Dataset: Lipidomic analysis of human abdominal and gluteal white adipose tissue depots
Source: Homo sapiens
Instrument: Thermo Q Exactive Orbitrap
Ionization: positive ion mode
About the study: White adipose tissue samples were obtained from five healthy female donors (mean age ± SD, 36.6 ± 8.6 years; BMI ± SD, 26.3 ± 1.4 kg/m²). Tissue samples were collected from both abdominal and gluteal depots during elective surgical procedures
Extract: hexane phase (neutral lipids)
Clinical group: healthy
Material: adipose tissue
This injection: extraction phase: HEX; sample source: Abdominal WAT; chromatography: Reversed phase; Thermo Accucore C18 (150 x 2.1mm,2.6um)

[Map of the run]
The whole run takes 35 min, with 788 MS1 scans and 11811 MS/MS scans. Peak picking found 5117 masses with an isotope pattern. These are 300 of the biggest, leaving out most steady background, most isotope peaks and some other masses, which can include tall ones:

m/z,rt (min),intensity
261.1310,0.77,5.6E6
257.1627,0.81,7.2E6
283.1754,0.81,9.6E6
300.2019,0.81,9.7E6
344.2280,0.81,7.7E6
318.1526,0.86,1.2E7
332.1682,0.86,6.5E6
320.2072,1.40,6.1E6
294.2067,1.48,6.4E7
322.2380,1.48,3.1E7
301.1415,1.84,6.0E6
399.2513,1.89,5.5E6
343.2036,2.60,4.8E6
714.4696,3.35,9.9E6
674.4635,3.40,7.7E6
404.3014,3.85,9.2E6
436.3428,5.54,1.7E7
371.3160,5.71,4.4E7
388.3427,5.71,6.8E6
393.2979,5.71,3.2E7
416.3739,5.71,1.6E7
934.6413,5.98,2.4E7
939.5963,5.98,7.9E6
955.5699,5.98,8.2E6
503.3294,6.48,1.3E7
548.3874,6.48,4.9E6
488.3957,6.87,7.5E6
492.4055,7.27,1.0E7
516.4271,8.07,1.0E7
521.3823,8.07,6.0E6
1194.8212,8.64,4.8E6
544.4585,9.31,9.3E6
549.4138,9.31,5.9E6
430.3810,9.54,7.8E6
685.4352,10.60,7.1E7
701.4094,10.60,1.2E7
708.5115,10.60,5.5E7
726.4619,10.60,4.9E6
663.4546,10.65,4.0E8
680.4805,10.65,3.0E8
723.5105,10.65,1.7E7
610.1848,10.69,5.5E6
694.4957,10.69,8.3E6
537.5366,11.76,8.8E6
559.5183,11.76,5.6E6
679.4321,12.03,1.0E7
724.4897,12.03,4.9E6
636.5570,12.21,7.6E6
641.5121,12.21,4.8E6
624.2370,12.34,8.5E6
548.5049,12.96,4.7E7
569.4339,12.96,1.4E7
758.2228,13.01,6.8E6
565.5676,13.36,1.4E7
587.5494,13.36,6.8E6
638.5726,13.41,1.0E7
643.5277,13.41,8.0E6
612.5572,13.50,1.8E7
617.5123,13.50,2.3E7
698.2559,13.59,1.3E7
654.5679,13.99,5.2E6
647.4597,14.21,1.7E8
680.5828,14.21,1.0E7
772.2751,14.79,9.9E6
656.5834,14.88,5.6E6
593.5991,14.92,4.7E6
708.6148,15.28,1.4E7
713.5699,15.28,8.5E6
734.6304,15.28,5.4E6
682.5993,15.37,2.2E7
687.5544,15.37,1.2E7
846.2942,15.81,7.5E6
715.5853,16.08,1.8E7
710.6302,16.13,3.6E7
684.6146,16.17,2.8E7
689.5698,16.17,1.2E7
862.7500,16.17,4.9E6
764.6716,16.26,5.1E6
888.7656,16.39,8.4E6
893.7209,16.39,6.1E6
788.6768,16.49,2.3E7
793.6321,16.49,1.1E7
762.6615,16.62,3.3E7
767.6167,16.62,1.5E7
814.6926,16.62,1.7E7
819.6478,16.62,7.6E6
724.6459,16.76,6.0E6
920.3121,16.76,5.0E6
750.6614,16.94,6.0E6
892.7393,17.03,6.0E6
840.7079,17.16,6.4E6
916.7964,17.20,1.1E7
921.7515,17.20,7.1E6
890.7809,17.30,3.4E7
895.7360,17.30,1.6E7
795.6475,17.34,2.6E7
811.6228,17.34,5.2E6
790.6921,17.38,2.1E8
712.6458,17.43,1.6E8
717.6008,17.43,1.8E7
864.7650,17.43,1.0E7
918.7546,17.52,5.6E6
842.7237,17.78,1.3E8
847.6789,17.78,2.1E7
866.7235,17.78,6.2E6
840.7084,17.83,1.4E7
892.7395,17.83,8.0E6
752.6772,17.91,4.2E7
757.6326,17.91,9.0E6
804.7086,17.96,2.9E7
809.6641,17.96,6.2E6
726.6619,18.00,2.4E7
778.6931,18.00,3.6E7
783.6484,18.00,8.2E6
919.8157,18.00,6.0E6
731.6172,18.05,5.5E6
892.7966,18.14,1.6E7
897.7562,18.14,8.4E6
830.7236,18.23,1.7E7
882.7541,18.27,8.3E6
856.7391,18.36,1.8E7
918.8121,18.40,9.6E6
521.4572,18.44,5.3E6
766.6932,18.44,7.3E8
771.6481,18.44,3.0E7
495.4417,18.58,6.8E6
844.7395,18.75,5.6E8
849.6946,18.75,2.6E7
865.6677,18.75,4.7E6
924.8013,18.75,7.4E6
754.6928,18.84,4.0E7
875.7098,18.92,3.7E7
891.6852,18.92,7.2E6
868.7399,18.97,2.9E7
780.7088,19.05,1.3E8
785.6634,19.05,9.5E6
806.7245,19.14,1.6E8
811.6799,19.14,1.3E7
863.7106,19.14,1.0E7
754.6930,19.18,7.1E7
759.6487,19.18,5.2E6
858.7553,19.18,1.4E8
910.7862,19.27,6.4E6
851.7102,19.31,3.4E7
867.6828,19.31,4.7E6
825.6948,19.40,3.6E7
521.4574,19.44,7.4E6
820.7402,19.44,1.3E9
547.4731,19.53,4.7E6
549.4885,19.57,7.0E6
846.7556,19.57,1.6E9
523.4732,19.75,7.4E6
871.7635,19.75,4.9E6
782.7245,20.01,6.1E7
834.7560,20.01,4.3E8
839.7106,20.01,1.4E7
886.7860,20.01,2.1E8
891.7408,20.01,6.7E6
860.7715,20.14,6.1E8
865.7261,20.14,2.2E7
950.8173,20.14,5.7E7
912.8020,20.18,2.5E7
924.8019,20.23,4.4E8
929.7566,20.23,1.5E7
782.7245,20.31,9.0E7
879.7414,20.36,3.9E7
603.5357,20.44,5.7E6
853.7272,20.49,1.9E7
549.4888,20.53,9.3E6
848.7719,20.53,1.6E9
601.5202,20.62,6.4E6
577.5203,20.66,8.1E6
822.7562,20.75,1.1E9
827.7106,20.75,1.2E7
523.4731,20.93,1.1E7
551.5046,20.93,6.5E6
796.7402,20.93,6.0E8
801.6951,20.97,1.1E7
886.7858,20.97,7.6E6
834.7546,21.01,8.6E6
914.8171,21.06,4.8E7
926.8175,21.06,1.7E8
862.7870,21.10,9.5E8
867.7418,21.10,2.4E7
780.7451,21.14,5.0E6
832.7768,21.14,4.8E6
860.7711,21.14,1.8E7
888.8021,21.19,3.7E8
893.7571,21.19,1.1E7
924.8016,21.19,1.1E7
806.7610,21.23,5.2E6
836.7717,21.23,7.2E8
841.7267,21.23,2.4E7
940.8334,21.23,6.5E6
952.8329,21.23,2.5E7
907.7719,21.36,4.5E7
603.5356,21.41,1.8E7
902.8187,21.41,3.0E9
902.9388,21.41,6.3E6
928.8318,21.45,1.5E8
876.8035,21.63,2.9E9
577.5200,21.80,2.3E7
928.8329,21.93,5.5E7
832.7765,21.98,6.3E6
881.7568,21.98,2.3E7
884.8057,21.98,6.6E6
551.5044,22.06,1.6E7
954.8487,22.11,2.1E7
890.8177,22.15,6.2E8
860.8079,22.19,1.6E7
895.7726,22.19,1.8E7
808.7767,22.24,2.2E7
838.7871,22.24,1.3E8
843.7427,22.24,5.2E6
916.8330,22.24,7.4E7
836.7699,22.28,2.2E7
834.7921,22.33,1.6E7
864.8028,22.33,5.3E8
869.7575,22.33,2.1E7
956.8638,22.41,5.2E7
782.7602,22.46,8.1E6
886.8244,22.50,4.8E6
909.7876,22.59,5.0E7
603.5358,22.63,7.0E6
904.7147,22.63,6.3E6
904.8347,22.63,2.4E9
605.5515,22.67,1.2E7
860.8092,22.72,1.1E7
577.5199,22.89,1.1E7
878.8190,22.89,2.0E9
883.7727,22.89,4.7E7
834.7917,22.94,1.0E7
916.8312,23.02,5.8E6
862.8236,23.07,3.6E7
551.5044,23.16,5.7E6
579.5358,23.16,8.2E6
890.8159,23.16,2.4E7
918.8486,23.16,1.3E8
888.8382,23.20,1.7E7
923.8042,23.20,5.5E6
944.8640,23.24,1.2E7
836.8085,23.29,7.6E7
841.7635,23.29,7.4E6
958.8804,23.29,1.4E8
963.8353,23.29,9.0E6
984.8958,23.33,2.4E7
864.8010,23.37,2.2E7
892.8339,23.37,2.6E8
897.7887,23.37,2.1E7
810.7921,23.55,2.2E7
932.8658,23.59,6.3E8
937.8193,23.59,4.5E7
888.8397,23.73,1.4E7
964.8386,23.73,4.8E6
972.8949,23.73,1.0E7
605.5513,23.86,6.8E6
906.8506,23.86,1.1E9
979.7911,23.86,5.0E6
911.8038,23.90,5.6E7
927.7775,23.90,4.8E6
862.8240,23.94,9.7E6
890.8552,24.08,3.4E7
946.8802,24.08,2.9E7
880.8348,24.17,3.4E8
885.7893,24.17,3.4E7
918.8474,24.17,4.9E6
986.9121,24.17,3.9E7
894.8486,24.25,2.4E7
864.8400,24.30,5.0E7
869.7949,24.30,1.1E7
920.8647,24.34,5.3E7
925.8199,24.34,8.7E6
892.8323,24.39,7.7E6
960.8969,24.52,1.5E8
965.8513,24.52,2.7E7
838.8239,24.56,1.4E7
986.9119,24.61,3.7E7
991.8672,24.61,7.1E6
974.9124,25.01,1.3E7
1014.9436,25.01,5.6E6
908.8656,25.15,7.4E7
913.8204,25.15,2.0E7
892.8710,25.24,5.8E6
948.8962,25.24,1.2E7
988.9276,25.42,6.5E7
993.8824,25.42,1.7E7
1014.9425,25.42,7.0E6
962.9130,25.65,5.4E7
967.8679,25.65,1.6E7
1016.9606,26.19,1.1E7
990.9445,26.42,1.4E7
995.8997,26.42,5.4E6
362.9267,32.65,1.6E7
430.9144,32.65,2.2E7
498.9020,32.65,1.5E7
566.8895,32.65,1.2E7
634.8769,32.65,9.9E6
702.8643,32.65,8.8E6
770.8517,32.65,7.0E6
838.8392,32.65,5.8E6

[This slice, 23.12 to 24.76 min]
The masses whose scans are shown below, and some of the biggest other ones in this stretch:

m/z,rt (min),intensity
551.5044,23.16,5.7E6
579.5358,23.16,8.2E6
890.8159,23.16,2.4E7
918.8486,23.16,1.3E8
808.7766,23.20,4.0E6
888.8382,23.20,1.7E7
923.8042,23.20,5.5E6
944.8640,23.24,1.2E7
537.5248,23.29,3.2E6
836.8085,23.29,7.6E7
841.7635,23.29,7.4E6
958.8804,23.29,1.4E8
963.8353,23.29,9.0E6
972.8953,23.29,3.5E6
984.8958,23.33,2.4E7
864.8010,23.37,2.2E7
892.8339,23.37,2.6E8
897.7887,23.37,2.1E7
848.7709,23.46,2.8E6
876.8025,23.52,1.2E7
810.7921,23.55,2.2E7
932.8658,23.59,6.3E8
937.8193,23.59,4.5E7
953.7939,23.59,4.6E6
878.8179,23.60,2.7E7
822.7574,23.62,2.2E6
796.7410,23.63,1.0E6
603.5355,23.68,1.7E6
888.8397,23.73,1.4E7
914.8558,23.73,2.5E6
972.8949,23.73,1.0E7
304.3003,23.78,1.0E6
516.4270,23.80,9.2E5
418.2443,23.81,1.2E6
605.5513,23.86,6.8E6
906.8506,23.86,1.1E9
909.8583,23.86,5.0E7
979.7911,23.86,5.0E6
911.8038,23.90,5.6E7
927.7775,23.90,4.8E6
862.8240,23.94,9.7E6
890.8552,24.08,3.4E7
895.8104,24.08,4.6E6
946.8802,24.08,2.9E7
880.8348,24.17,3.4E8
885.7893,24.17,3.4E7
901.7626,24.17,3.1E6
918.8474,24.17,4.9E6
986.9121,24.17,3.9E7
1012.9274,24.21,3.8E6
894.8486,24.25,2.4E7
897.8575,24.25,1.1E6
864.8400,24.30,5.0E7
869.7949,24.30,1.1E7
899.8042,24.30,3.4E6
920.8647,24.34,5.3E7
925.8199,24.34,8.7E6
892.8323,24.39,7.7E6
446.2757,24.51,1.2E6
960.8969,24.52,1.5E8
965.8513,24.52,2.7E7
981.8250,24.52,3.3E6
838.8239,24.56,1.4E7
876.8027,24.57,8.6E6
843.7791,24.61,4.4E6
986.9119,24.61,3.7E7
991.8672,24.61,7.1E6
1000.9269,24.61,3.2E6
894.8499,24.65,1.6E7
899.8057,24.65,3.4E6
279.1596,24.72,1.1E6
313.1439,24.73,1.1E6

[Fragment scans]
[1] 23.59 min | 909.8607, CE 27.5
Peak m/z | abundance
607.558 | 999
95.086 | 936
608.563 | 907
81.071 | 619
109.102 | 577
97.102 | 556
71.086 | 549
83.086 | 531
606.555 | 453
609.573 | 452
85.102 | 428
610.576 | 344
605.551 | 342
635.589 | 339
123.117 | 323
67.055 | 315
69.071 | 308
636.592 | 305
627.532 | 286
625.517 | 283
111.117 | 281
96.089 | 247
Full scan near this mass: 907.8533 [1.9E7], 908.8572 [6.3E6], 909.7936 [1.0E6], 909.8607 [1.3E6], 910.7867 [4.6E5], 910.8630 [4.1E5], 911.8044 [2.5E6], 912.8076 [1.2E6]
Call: The ion is C56H113N2O6+. This ion alone may not settle the call.
Fragment ions:
67.055: C5H7+
69.071: C5H9+
71.086: C5H11+
81.071: C6H9+
83.086: C6H11+
85.102: C6H13+
95.086: C7H11+
97.102: C7H13+
109.102: C8H13+
111.117: C8H15+
605.551: C34H73N2O6+
608.563: C38H74NO4+
627.532: C36H71N2O6+

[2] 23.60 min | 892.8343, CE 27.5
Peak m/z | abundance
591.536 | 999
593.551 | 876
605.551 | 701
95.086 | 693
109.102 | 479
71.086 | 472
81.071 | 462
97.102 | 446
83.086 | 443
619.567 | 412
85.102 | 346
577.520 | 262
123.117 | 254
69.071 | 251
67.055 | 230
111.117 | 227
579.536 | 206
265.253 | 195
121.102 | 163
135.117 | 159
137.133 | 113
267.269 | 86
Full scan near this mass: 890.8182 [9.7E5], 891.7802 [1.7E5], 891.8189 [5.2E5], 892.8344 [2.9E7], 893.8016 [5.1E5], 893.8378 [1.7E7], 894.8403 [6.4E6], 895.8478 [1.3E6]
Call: [M+NH4]+ of TG 53:1, C56H106O6 (rule-based lipid annotation). Sum composition; the individual chains are not resolved.
Fragment ions:
67.055: C5H7+
69.071: C5H9+
71.086: C5H11+
81.071: C6H9+
83.086: C6H11+
85.102: C6H13+
95.086: C7H11+
97.102: C7H13+
109.102: C8H13+
111.117: C8H15+
137.133: C10H17+
267.269: C18H35O+
577.520: C37H69O4+
579.536: C37H71O4+
591.536: C38H71O4+
593.551: C38H73O4+
605.551: C39H73O4+
619.567: C40H75O4+

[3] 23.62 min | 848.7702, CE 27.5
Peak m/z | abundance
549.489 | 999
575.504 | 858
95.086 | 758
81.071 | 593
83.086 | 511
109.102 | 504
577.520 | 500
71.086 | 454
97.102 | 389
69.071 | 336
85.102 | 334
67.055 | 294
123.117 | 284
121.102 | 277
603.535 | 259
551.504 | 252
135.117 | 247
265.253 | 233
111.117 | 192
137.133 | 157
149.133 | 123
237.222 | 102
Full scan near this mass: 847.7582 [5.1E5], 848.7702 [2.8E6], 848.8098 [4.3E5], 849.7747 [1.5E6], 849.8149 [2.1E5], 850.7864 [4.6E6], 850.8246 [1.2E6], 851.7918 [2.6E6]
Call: [M+NH4]+ of TG 50:2, C53H98O6 (rule-based lipid annotation).
Fragment ions:
67.055: C5H7+
69.071: C5H9+
71.086: C5H11+
81.071: C6H9+
83.086: C6H11+
85.102: C6H13+
95.086: C7H11+
97.102: C7H13+
109.102: C8H13+
111.117: C8H15+
137.133: C10H17+
149.133: C11H17+
237.222: C16H29O+
265.253: C18H33O+
549.489: C35H65O4+
575.504: C37H67O4+

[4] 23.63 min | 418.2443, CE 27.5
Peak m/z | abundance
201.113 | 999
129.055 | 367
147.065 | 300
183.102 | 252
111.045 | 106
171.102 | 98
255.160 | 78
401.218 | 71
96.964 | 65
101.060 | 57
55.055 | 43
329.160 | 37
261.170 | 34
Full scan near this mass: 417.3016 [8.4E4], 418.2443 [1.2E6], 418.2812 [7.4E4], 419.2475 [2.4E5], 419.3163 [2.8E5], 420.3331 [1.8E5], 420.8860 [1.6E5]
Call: The ion is C20H36NO8+.
Fragment ions:
55.055: C4H7+
101.060: C5H9O2+
111.045: C6H7O2+
129.055: C6H9O3+
147.065: C6H11O4+
171.102: C9H15O3+
183.102: C10H15O3+
201.113: C10H17O4+
255.160: C14H23O4+
401.218: C20H33O8+ (loss of NH3)

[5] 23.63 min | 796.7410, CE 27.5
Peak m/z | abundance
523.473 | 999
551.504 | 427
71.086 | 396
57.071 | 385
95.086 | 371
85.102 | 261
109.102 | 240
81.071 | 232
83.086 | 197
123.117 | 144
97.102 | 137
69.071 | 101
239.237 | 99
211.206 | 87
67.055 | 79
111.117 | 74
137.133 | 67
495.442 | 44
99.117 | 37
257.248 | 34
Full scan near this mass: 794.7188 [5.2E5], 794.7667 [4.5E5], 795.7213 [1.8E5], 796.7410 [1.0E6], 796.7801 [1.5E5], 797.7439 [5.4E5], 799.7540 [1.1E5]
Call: Level 3: TG 46:0 | C49H94O6 | [M+NH4]+.
Fragment ions:
57.071: C4H9+
67.055: C5H7+
69.071: C5H9+
71.086: C5H11+
81.071: C6H9+
83.086: C6H11+
85.102: C6H13+
95.086: C7H11+
97.102: C7H13+
109.102: C8H13+
111.117: C8H15+
137.133: C10H17+
211.206: C14H27O+
495.442: C31H59O4+
523.473: C33H63O4+
551.504: C35H67O4+

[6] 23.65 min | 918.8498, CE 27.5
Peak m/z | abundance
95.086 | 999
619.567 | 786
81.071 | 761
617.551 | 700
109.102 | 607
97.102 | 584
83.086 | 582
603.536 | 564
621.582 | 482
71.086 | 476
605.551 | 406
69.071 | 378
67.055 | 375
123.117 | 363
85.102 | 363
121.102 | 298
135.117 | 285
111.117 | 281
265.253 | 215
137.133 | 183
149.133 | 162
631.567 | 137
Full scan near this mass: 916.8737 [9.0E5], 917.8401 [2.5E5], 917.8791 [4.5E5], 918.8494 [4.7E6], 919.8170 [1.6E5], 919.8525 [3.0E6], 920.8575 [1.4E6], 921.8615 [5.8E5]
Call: Level 3: TG 55:2 | C58H108O6 | [M+NH4]+.
Fragment ions:
67.055: C5H7+
69.071: C5H9+
71.086: C5H11+
81.071: C6H9+
83.086: C6H11+
85.102: C6H13+
95.086: C7H11+
97.102: C7H13+
109.102: C8H13+
111.117: C8H15+
137.133: C10H17+
149.133: C11H17+
603.536: C39H71O4+
605.551: C39H73O4+
617.551: C40H73O4+
619.567: C40H75O4+

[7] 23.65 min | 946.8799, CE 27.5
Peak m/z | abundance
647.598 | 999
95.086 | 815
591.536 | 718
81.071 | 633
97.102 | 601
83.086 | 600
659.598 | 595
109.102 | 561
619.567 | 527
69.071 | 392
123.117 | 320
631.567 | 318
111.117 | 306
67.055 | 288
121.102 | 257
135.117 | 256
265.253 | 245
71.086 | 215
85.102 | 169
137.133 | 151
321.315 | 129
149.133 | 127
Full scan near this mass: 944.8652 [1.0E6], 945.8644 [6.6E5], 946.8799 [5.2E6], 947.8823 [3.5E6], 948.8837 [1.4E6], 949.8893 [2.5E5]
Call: triacylglycerol; TG 57:2; C60H112O6; [M+NH4]+.
Fragment ions:
67.055: C5H7+
69.071: C5H9+
71.086: C5H11+
81.071: C6H9+
83.086: C6H11+
85.102: C6H13+
95.086: C7H11+
97.102: C7H13+
109.102: C8H13+
111.117: C8H15+
137.133: C10H17+
149.133: C11H17+
591.536: C38H71O4+
619.567: C40H75O4+
647.598: C42H79O4+

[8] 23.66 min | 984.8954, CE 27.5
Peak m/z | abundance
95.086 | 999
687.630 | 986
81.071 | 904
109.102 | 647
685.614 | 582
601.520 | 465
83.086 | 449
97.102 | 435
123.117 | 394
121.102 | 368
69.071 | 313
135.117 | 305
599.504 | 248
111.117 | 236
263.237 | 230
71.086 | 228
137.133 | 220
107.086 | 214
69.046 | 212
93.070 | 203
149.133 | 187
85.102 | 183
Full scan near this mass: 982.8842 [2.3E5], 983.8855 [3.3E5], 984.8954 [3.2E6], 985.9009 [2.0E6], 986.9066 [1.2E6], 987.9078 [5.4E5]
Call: Level 3: TG 60:4 | C63H114O6 | [M+NH4]+.
Fragment ions:
69.071: C5H9+
71.086: C5H11+
81.071: C6H9+
83.086: C6H11+
85.102: C6H13+
93.070: C7H9+
95.086: C7H11+
97.102: C7H13+
107.086: C8H11+
109.102: C8H13+
111.117: C8H15+
137.133: C10H17+
149.133: C11H17+
263.237: C18H31O+
599.504: C39H67O4+
601.520: C39H69O4+
687.630: C45H83O4+

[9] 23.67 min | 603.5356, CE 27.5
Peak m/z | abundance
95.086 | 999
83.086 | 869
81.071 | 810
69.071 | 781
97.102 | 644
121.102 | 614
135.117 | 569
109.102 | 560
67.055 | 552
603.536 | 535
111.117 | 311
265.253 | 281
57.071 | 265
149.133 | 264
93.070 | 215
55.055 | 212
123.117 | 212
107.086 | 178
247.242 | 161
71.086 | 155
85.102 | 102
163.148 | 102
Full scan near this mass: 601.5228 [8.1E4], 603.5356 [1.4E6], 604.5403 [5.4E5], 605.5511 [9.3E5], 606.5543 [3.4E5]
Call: The ion is C39H71O4+.
Fragment ions:
55.055: C4H7+
57.071: C4H9+
67.055: C5H7+
69.071: C5H9+
71.086: C5H11+
81.071: C6H9+
83.086: C6H11+
85.102: C6H13+
93.070: C7H9+
95.086: C7H11+
97.102: C7H13+
107.086: C8H11+
109.102: C8H13+
111.117: C8H15+
149.133: C11H17+
163.148: C12H19+
247.242: C18H31+
265.253: C18H33O+
603.536: C39H71O4+ precursor

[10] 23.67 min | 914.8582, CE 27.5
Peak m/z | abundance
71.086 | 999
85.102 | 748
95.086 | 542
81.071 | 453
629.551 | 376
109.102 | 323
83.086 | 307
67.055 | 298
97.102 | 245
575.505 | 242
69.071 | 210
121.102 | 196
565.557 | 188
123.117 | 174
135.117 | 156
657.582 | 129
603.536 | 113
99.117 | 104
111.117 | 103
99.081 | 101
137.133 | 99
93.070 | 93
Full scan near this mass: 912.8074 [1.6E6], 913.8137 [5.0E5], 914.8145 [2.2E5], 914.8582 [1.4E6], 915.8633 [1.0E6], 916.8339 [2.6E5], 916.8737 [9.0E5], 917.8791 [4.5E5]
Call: The ion is C59H112NO5+. This ion alone may not settle the call.
Fragment ions:
67.055: C5H7+
69.071: C5H9+
71.086: C5H11+
81.071: C6H9+
83.086: C6H11+
85.102: C6H13+
93.070: C7H9+
95.086: C7H11+
97.102: C7H13+
99.081: C6H11O+
99.117: C7H15+
109.102: C8H13+
111.117: C8H15+
137.133: C10H17+
565.557: C37H73O3+
575.505: C37H67O4+
603.536: C39H71O4+

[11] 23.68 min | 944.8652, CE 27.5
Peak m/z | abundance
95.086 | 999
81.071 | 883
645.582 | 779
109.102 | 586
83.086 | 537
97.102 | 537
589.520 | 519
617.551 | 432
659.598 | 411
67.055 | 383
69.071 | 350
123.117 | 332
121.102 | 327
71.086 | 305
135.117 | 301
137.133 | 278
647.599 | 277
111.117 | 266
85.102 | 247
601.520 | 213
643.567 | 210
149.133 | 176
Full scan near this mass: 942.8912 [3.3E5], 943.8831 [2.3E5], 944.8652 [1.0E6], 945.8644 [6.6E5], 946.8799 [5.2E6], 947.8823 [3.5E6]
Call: Level 3: TG 57:3 | C60H110O6 | [M+NH4]+.
Fragment ions:
67.055: C5H7+
69.071: C5H9+
71.086: C5H11+
81.071: C6H9+
83.086: C6H11+
85.102: C6H13+
95.086: C7H11+
97.102: C7H13+
109.102: C8H13+
111.117: C8H15+
137.133: C10H17+
149.133: C11H17+
589.520: C38H69O4+
601.520: C39H69O4+
617.551: C40H73O4+
647.599: C42H79O4+
659.598: C43H79O4+

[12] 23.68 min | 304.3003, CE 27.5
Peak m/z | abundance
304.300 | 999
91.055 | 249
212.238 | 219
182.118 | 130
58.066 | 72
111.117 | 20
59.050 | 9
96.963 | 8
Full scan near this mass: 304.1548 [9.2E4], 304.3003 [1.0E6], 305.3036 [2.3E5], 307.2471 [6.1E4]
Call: [M]+ of C21H38N: Benzododecinium, CCCCCCCCCCCC[N+](C)(C)Cc1ccccc1, or an isomer much like it.
Fragment ions:
58.066: C3H8N+
91.055: C7H7+
111.117: C8H15+
212.238: C14H30N+ (loss of C7H8)
304.300: C21H38N+ precursor

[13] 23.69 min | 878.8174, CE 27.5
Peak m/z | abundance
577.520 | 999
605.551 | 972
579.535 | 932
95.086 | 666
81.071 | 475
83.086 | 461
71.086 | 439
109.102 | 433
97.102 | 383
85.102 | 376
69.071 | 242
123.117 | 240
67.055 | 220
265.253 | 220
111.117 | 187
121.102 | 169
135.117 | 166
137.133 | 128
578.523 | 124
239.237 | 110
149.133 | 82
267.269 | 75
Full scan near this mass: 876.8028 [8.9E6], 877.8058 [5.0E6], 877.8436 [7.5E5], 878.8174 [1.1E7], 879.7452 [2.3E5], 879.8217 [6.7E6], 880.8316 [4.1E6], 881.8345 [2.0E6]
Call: Level 3: TG 52:1 | C55H104O6 | [M+NH4]+.
Fragment ions:
67.055: C5H7+
69.071: C5H9+
71.086: C5H11+
81.071: C6H9+
83.086: C6H11+
85.102: C6H13+
95.086: C7H11+
97.102: C7H13+
109.102: C8H13+
111.117: C8H15+
137.133: C10H17+
149.133: C11H17+
239.237: C16H31O+
265.253: C18H33O+
267.269: C18H35O+
577.520: C37H69O4+

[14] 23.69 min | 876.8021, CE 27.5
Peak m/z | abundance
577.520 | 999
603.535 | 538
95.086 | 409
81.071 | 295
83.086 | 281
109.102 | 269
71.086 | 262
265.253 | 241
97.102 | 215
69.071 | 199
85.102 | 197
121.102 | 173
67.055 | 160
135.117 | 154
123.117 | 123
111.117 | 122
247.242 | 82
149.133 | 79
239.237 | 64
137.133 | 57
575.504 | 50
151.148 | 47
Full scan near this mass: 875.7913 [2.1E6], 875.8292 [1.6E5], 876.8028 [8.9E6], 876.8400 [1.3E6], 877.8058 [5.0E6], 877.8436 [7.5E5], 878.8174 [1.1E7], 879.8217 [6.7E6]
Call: Lipid: TG 52:2 (C55H102O6, [M+NH4]+).
Fragment ions:
67.055: C5H7+
69.071: C5H9+
71.086: C5H11+
81.071: C6H9+
83.086: C6H11+
85.102: C6H13+
95.086: C7H11+
97.102: C7H13+
109.102: C8H13+
111.117: C8H15+
137.133: C10H17+
149.133: C11H17+
151.148: C11H19+
239.237: C16H31O+
247.242: C18H31+
577.520: C37H69O4+

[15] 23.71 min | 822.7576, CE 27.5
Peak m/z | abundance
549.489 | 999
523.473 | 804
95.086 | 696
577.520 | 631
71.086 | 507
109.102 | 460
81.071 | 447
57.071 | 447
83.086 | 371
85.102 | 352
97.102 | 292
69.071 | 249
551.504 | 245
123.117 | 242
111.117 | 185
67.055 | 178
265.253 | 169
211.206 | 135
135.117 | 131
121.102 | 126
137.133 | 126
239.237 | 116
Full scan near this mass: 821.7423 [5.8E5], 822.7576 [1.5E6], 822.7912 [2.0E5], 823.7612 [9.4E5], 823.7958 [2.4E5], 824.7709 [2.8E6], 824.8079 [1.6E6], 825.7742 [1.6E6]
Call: triacylglycerol; TG 48:1; C51H96O6; [M+NH4]+.
Fragment ions:
57.071: C4H9+
67.055: C5H7+
69.071: C5H9+
71.086: C5H11+
81.071: C6H9+
83.086: C6H11+
85.102: C6H13+
95.086: C7H11+
97.102: C7H13+
109.102: C8H13+
111.117: C8H15+
137.133: C10H17+
211.206: C14H27O+
239.237: C16H31O+
523.473: C33H63O4+
549.489: C35H65O4+

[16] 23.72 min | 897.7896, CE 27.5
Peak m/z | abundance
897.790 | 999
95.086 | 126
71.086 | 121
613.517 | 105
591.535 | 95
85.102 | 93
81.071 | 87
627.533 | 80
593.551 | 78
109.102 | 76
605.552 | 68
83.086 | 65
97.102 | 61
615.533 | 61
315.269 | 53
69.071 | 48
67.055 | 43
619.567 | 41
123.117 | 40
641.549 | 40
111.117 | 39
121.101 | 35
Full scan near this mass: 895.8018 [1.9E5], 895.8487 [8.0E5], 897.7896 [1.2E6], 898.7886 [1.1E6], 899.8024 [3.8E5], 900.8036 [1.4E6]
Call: Comes out with scan 2, and the two masses fit one molecule, C56H106O6, as [M+NH4]+ there and [M+Na]+ here. That would make the ion C56H106NaO6+.
Fragment ions:
67.055: C5H7+
69.071: C5H9+
71.086: C5H11+
81.071: C6H9+
83.086: C6H11+
85.102: C6H13+
95.086: C7H11+
97.102: C7H13+
109.102: C8H13+
111.117: C8H15+
615.533: C38H72NaO4+
619.567: C38H76NaO4+
641.549: C40H74NaO4+
897.790: C56H106NaO6+ precursor

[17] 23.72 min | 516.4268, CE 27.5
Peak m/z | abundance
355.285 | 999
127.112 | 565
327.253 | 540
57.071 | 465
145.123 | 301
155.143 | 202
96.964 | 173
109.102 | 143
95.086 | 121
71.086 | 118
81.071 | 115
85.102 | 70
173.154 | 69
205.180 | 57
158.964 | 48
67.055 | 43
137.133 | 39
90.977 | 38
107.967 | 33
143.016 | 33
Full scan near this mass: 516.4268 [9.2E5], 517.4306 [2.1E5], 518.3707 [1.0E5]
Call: C29H58NO6+; most likely C29H54O6 as [M+NH4]+. No structure assigned.
Fragment ions:
57.071: C4H9+
67.055: C5H7+
71.086: C5H11+
81.071: C6H9+
85.102: C6H13+
95.086: C7H11+
109.102: C8H13+
127.112: C8H15O+
145.123: C8H17O2+
155.143: C10H19O+
173.154: C10H21O2+
205.180: C11H25O3+
355.285: C21H39O4+

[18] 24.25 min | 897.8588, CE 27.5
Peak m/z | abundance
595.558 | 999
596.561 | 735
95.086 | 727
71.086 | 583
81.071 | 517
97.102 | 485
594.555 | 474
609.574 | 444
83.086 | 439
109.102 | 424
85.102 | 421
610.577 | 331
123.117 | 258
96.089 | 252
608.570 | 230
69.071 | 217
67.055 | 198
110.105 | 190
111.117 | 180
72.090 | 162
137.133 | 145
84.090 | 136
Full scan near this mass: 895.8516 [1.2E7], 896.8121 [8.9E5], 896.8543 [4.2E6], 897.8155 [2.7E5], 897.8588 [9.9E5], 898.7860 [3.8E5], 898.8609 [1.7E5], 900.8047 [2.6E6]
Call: The ion is C55H113N2O6+. This ion alone may not settle the call.
Fragment ions:
67.055: C5H7+
69.071: C5H9+
71.086: C5H11+
81.071: C6H9+
83.086: C6H11+
85.102: C6H13+
95.086: C7H11+
97.102: C7H13+
109.102: C8H13+
111.117: C8H15+
137.133: C10H17+

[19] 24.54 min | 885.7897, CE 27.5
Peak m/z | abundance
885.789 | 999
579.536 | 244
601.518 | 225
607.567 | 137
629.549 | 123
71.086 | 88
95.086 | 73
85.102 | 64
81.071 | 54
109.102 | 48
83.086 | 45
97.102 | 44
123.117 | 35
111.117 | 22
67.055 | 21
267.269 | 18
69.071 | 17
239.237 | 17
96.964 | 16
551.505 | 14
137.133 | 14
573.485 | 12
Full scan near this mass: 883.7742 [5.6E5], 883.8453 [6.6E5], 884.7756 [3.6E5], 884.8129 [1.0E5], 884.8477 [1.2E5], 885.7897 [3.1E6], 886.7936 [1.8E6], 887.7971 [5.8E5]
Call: C55H106NaO6+; most likely C55H106O6 as [M+Na]+. No structure assigned. Class: Glycerolipids.
Fragment ions:
67.055: C5H7+
69.071: C5H9+
71.086: C5H11+
81.071: C6H9+
83.086: C6H11+
85.102: C6H13+
95.086: C7H11+
97.102: C7H13+
109.102: C8H13+
111.117: C8H15+
137.133: C10H17+
239.237: C16H31O+
267.269: C18H35O+
601.518: C37H70NaO4+
607.567: C37H76NaO4+
885.789: C55H106NaO6+ precursor

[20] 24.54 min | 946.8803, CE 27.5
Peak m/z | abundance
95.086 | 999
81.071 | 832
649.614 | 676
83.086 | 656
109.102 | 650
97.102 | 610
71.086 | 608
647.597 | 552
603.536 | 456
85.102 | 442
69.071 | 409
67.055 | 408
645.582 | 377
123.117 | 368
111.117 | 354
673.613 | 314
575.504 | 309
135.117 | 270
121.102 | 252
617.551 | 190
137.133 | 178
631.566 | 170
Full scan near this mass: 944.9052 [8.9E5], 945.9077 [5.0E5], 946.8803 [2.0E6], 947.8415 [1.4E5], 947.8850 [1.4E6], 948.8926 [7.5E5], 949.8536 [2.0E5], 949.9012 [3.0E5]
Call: Level 3: TG 57:2 | C60H112O6 | [M+NH4]+.
Fragment ions:
67.055: C5H7+
69.071: C5H9+
71.086: C5H11+
81.071: C6H9+
83.086: C6H11+
85.102: C6H13+
95.086: C7H11+
97.102: C7H13+
109.102: C8H13+
111.117: C8H15+
137.133: C10H17+
575.504: C37H67O4+
603.536: C39H71O4+

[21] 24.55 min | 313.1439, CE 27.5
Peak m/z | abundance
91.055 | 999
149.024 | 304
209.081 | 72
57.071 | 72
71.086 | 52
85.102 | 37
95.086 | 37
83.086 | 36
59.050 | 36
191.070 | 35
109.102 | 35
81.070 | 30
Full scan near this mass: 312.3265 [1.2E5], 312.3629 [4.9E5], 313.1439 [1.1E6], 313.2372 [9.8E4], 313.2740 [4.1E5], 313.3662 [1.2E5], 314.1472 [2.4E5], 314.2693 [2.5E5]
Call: [M+H]+ of C19H20O4: Benzyl butyl phthalate, CCCCOC(=O)c1ccccc1C(=O)OCc1ccccc1, or an isomer much like it.
Fragment ions:
57.071: C4H9+
71.086: C5H11+
91.055: C7H7+
149.024: C8H5O3+
209.081: C11H13O4+

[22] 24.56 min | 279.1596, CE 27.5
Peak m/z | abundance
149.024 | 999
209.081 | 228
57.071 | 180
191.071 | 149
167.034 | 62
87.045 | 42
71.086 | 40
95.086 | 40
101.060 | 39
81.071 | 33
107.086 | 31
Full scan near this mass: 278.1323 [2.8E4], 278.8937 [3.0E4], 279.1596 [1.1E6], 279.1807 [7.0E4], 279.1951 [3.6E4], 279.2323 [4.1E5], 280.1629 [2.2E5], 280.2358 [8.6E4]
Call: C16H23O4+; most likely C16H22O4 as [M+H]+. No structure assigned.
Fragment ions:
57.071: C4H9+
71.086: C5H11+
87.045: C4H7O2+
149.024: C8H5O3+
167.034: C8H7O4+
191.071: C11H11O3+ (loss of C5H12O)
209.081: C11H13O4+ (loss of C5H10)
Candidates for C16H22O4 [M+H]+, with the chance of each:
2-O-pentan-2-yl 1-O-propyl benzene-1,2-dicarboxylate, CCCOC(=O)c1ccccc1C(=O)OC(C)CCC: 0.06
Dibutyl phthalate, CCCCOC(=O)c1ccccc1C(=O)OCCCC: 0.04
Diisobutyl phthalate, CC(C)COC(=O)c1ccccc1C(=O)OCC(C)C: 0.03
none of these: 0.87

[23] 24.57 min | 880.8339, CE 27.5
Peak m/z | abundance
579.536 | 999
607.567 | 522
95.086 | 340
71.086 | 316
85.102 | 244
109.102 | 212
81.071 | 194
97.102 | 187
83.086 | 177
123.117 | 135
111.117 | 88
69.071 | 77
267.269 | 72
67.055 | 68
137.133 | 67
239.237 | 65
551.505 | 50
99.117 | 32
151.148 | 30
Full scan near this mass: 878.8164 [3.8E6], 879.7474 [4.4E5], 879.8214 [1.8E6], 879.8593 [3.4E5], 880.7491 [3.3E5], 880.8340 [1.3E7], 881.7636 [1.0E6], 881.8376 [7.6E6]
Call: Elutes with scan 19, and together they fit one molecule, C55H106O6, as [M+Na]+ there and [M+NH4]+ here. [M+NH4]+ of TG 52:0, C55H106O6 (rule-based lipid annotation).
Fragment ions:
67.055: C5H7+
69.071: C5H9+
71.086: C5H11+
81.071: C6H9+
83.086: C6H11+
85.102: C6H13+
95.086: C7H11+
97.102: C7H13+
109.102: C8H13+
111.117: C8H15+
137.133: C10H17+
239.237: C16H31O+
267.269: C18H35O+
551.505: C35H67O4+
579.536: C37H71O4+
607.567: C39H75O4+

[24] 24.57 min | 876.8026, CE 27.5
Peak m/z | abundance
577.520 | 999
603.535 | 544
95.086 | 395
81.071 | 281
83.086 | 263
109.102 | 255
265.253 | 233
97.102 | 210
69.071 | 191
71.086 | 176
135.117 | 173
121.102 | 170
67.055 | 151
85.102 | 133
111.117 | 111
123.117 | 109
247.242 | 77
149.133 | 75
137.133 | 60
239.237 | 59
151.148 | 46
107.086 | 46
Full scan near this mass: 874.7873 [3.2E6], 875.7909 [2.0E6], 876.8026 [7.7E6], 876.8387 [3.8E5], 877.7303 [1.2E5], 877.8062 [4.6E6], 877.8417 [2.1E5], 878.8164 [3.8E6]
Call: triacylglycerol; TG 52:2; C55H102O6; [M+NH4]+.
Fragment ions:
67.055: C5H7+
69.071: C5H9+
71.086: C5H11+
81.071: C6H9+
83.086: C6H11+
85.102: C6H13+
95.086: C7H11+
97.102: C7H13+
107.086: C8H11+
109.102: C8H13+
111.117: C8H15+
137.133: C10H17+
149.133: C11H17+
151.148: C11H19+
239.237: C16H31O+
247.242: C18H31+
577.520: C37H69O4+

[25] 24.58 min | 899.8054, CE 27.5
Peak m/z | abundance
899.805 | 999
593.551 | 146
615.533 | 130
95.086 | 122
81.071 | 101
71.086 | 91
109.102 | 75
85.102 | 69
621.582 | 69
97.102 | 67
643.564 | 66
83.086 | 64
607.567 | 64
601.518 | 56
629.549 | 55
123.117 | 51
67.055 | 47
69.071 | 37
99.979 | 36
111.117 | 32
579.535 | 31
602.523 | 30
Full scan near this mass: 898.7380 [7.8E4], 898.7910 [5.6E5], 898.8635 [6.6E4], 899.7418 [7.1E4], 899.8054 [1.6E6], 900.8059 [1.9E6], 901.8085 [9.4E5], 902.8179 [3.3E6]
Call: Ion formula probably C56H108NaO6+.
Fragment ions:
67.055: C5H7+
69.071: C5H9+
71.086: C5H11+
81.071: C6H9+
83.086: C6H11+
85.102: C6H13+
95.086: C7H11+
97.102: C7H13+
99.979: C3O4+•
109.102: C8H13+
111.117: C8H15+
579.535: C35H72NaO4+
601.518: C37H70NaO4+
615.533: C38H72NaO4+
629.549: C39H74NaO4+
899.805: C56H108NaO6+ precursor

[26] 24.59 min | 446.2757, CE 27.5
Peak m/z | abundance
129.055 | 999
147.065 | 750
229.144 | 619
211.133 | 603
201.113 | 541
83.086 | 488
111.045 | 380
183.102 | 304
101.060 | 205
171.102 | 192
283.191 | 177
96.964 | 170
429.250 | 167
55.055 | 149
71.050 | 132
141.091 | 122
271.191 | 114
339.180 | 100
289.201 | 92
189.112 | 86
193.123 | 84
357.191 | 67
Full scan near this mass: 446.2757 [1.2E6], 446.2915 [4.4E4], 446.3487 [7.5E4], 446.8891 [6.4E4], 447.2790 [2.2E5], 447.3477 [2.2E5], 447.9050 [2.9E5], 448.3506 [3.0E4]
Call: C22H40NO8+; most likely C22H36O8 as [M+NH4]+. No structure assigned.
Fragment ions:
55.055: C4H7+
71.050: C4H7O+
83.086: C6H11+
101.060: C5H9O2+
111.045: C6H7O2+
129.055: C6H9O3+
141.091: C8H13O2+
147.065: C6H11O4+
171.102: C9H15O3+
183.102: C10H15O3+
189.112: C9H17O4+
193.123: C12H17O2+
201.113: C10H17O4+
211.133: C12H19O3+
229.144: C12H21O4+
271.191: C15H27O4+
283.191: C16H27O4+
429.250: C22H37O8+ (loss of NH3)
Candidates for C22H36O8 [M+NH4]+, with the chance of each:
O=C1CCCCC(=O)OCCCCOC(=O)CCCCC(=O)OCCCCCCO1 (in silico): 0.09
CC1(C)COC(=O)CCCCC(=O)OCC(C)(C)COC(=O)CCCCC(=O)OC1: 0.04
O=C1CCCCCCC(=O)OCCCCOC(=O)CCCCC(=O)OCCCCO1 (in silico): 0.03
none of these: 0.84

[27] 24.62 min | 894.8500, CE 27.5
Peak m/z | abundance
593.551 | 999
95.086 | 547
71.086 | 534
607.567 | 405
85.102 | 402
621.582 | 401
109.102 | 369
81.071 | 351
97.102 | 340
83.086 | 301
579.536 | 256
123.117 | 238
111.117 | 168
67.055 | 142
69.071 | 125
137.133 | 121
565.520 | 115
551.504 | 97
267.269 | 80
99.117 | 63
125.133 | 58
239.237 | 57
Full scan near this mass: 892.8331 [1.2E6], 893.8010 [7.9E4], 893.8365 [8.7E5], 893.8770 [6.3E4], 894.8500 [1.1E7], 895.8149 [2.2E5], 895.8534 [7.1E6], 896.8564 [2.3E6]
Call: Level 3: TG 53:0 | C56H108O6 | [M+NH4]+. Only the total of carbons and double bonds is known.
Fragment ions:
67.055: C5H7+
69.071: C5H9+
71.086: C5H11+
81.071: C6H9+
83.086: C6H11+
85.102: C6H13+
95.086: C7H11+
97.102: C7H13+
99.117: C7H15+
109.102: C8H13+
111.117: C8H15+
125.133: C9H17+
137.133: C10H17+
565.520: C36H69O4+
579.536: C37H71O4+
593.551: C38H73O4+

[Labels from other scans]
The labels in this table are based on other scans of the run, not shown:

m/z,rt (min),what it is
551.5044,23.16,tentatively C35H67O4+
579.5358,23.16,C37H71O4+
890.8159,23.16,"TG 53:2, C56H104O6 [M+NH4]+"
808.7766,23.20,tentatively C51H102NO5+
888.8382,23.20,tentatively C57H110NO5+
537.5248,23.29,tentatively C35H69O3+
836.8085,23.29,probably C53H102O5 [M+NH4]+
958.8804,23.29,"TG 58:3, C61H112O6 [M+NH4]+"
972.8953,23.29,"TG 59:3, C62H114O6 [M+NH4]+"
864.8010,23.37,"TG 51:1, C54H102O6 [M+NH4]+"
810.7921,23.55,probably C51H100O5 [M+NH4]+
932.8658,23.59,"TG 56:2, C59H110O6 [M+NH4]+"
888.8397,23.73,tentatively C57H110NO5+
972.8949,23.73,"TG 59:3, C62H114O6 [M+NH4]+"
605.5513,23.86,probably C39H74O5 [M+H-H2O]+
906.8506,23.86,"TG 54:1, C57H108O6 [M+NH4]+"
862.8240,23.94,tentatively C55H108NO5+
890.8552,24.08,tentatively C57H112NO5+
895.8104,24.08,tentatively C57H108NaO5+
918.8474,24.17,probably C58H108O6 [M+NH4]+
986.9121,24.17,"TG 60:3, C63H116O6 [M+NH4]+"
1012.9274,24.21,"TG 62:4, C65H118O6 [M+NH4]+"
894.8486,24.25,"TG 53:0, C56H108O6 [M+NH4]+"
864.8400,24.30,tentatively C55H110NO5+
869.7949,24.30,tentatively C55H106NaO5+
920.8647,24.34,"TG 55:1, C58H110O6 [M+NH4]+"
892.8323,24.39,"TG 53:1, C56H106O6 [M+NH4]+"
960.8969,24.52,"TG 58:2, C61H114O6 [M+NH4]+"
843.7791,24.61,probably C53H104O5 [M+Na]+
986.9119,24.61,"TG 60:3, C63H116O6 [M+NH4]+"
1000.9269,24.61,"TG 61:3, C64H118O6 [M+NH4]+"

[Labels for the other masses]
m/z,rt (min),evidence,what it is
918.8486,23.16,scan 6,"TG 55:2, C58H108O6 [M+NH4]+"
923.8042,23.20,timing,probably [M+Na]+ of the molecule that gives 918.8486 (TG 55:2)
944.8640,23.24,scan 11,"TG 57:3, C60H110O6 [M+NH4]+"
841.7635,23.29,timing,probably [M+Na]+ of the molecule that gives 836.8085 (C53H102O5)
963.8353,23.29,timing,probably [M+Na]+ of the molecule that gives 958.8804 (TG 58:3)
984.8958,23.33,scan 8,"TG 60:4, C63H114O6 [M+NH4]+"
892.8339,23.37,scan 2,"TG 53:1, C56H106O6 [M+NH4]+"
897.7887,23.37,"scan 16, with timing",probably [M+Na]+ of the molecule that gives 892.8339 (TG 53:1)
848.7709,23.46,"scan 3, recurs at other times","TG 50:2, C53H98O6 [M+NH4]+ (perhaps background, or a peak's tail)"
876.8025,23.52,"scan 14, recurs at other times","TG 52:2, C55H102O6 [M+NH4]+ (perhaps background, or a peak's tail)"
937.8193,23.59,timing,probably [M+Na]+ of the molecule that gives 932.8658 (TG 56:2)
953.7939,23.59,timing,probably [M+K]+ of the molecule that gives 932.8658 (TG 56:2)
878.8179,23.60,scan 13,"TG 52:1, C55H104O6 [M+NH4]+"
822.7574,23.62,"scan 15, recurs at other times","TG 48:1, C51H96O6 [M+NH4]+ (perhaps background, or a peak's tail)"
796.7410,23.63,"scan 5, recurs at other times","TG 46:0, C49H94O6 [M+NH4]+ (perhaps background, or a peak's tail)"
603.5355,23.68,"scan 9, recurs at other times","C39H71O4+ (perhaps background, or a peak's tail)"
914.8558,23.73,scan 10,probably C59H112NO5+
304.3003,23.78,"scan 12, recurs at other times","Benzododecinium or an isomer, C21H38N [M]+, usually a lab contaminant (perhaps background, or a peak's tail)"
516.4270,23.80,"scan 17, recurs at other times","probably C29H54O6 [M+NH4]+ (perhaps background, or a peak's tail)"
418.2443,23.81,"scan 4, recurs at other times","C20H36NO8+ (perhaps background, or a peak's tail)"
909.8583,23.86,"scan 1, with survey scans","probably an isotope peak of 906.8506, and not the ion that its scan alone suggests"
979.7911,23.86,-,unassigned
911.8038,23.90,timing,probably [M+Na]+ of the molecule that gives 906.8506 (TG 54:1)
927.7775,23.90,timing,probably [M+K]+ of the molecule that gives 906.8506 (TG 54:1)
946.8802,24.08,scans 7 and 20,"TG 57:2, C60H112O6 [M+NH4]+"
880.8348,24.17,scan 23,"TG 52:0, C55H106O6 [M+NH4]+"
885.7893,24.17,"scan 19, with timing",probably [M+Na]+ of the molecule that gives 880.8348 (TG 52:0)
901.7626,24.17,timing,probably [M+K]+ of the molecule that gives 880.8348 (TG 52:0)
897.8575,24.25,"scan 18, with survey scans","probably an isotope peak of 894.8486, and not the ion that its scan alone suggests"
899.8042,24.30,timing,probably [M+Na]+ of the molecule that gives 894.8486 (TG 53:0)
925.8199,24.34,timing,probably [M+Na]+ of the molecule that gives 920.8647 (TG 55:1)
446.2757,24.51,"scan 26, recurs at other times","probably C22H36O8 [M+NH4]+ (perhaps background, or a peak's tail)"
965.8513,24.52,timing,probably [M+Na]+ of the molecule that gives 960.8969 (TG 58:2)
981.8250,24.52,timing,probably [M+K]+ of the molecule that gives 960.8969 (TG 58:2)
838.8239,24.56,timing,probably [M+NH4]+ of the molecule that gives 843.7791 (C53H104O5)
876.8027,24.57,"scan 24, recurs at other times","TG 52:2, C55H102O6 [M+NH4]+ (perhaps background, or a peak's tail)"
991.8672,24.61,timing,probably [M+Na]+ of the molecule that gives 986.9119 (TG 60:3)
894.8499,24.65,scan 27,"TG 53:0, C56H108O6 [M+NH4]+"
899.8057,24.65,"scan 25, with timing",probably [M+Na]+ of the molecule that gives 894.8499 (TG 53:0)
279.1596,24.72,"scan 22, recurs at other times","probably C16H22O4 [M+H]+ (perhaps background, or a peak's tail)"
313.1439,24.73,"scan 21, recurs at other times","Benzyl butyl phthalate or an isomer, C19H20O4 [M+H]+, usually a lab contaminant (perhaps background, or a peak's tail)"

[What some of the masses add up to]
- At 23.16 min, 2 masses probably come from one molecule, TG 55:2 (C58H108O6): 918.8486 [M+NH4]+ and 923.8042 [M+Na]+.
- At 23.29 min, 2 masses probably come from one molecule, TG 58:3 (C61H112O6): 958.8804 [M+NH4]+ and 963.8353 [M+Na]+.
- At 23.29 min, 2 masses probably come from one molecule, C53H102O5: 836.8085 [M+NH4]+ and 841.7635 [M+Na]+.
- At 23.37 min, 2 masses probably come from one molecule, TG 53:1 (C56H106O6): 892.8339 [M+NH4]+ and 897.7887 [M+Na]+.
- At 23.59 min, 3 masses probably come from one molecule, TG 56:2 (C59H110O6): 932.8658 [M+NH4]+, 937.8193 [M+Na]+ and 953.7939 [M+K]+.
- At 23.86 min, 3 masses probably come from one molecule, TG 54:1 (C57H108O6): 906.8506 [M+NH4]+, 911.8038 [M+Na]+ and 927.7775 [M+K]+.
- At 24.17 min, 3 masses probably come from one molecule, TG 52:0 (C55H106O6): 880.8348 [M+NH4]+, 885.7893 [M+Na]+ and 901.7626 [M+K]+.
- At 24.25 min, 2 masses probably come from one molecule, TG 53:0 (C56H108O6): 894.8486 [M+NH4]+ and 899.8042 [M+Na]+.
- At 24.34 min, 2 masses probably come from one molecule, TG 55:1 (C58H110O6): 920.8647 [M+NH4]+ and 925.8199 [M+Na]+.
- At 24.52 min, 3 masses probably come from one molecule, TG 58:2 (C61H114O6): 960.8969 [M+NH4]+, 965.8513 [M+Na]+ and 981.8250 [M+K]+.
- At 24.61 min, 2 masses probably come from one molecule, TG 60:3 (C63H116O6): 986.9119 [M+NH4]+ and 991.8672 [M+Na]+.
- At 24.61 min, 2 masses probably come from one molecule, C53H104O5: 843.7791 [M+Na]+ and 838.8239 [M+NH4]+.
- At 24.65 min, 2 masses probably come from one molecule, TG 53:0 (C56H108O6): 894.8499 [M+NH4]+ and 899.8057 [M+Na]+.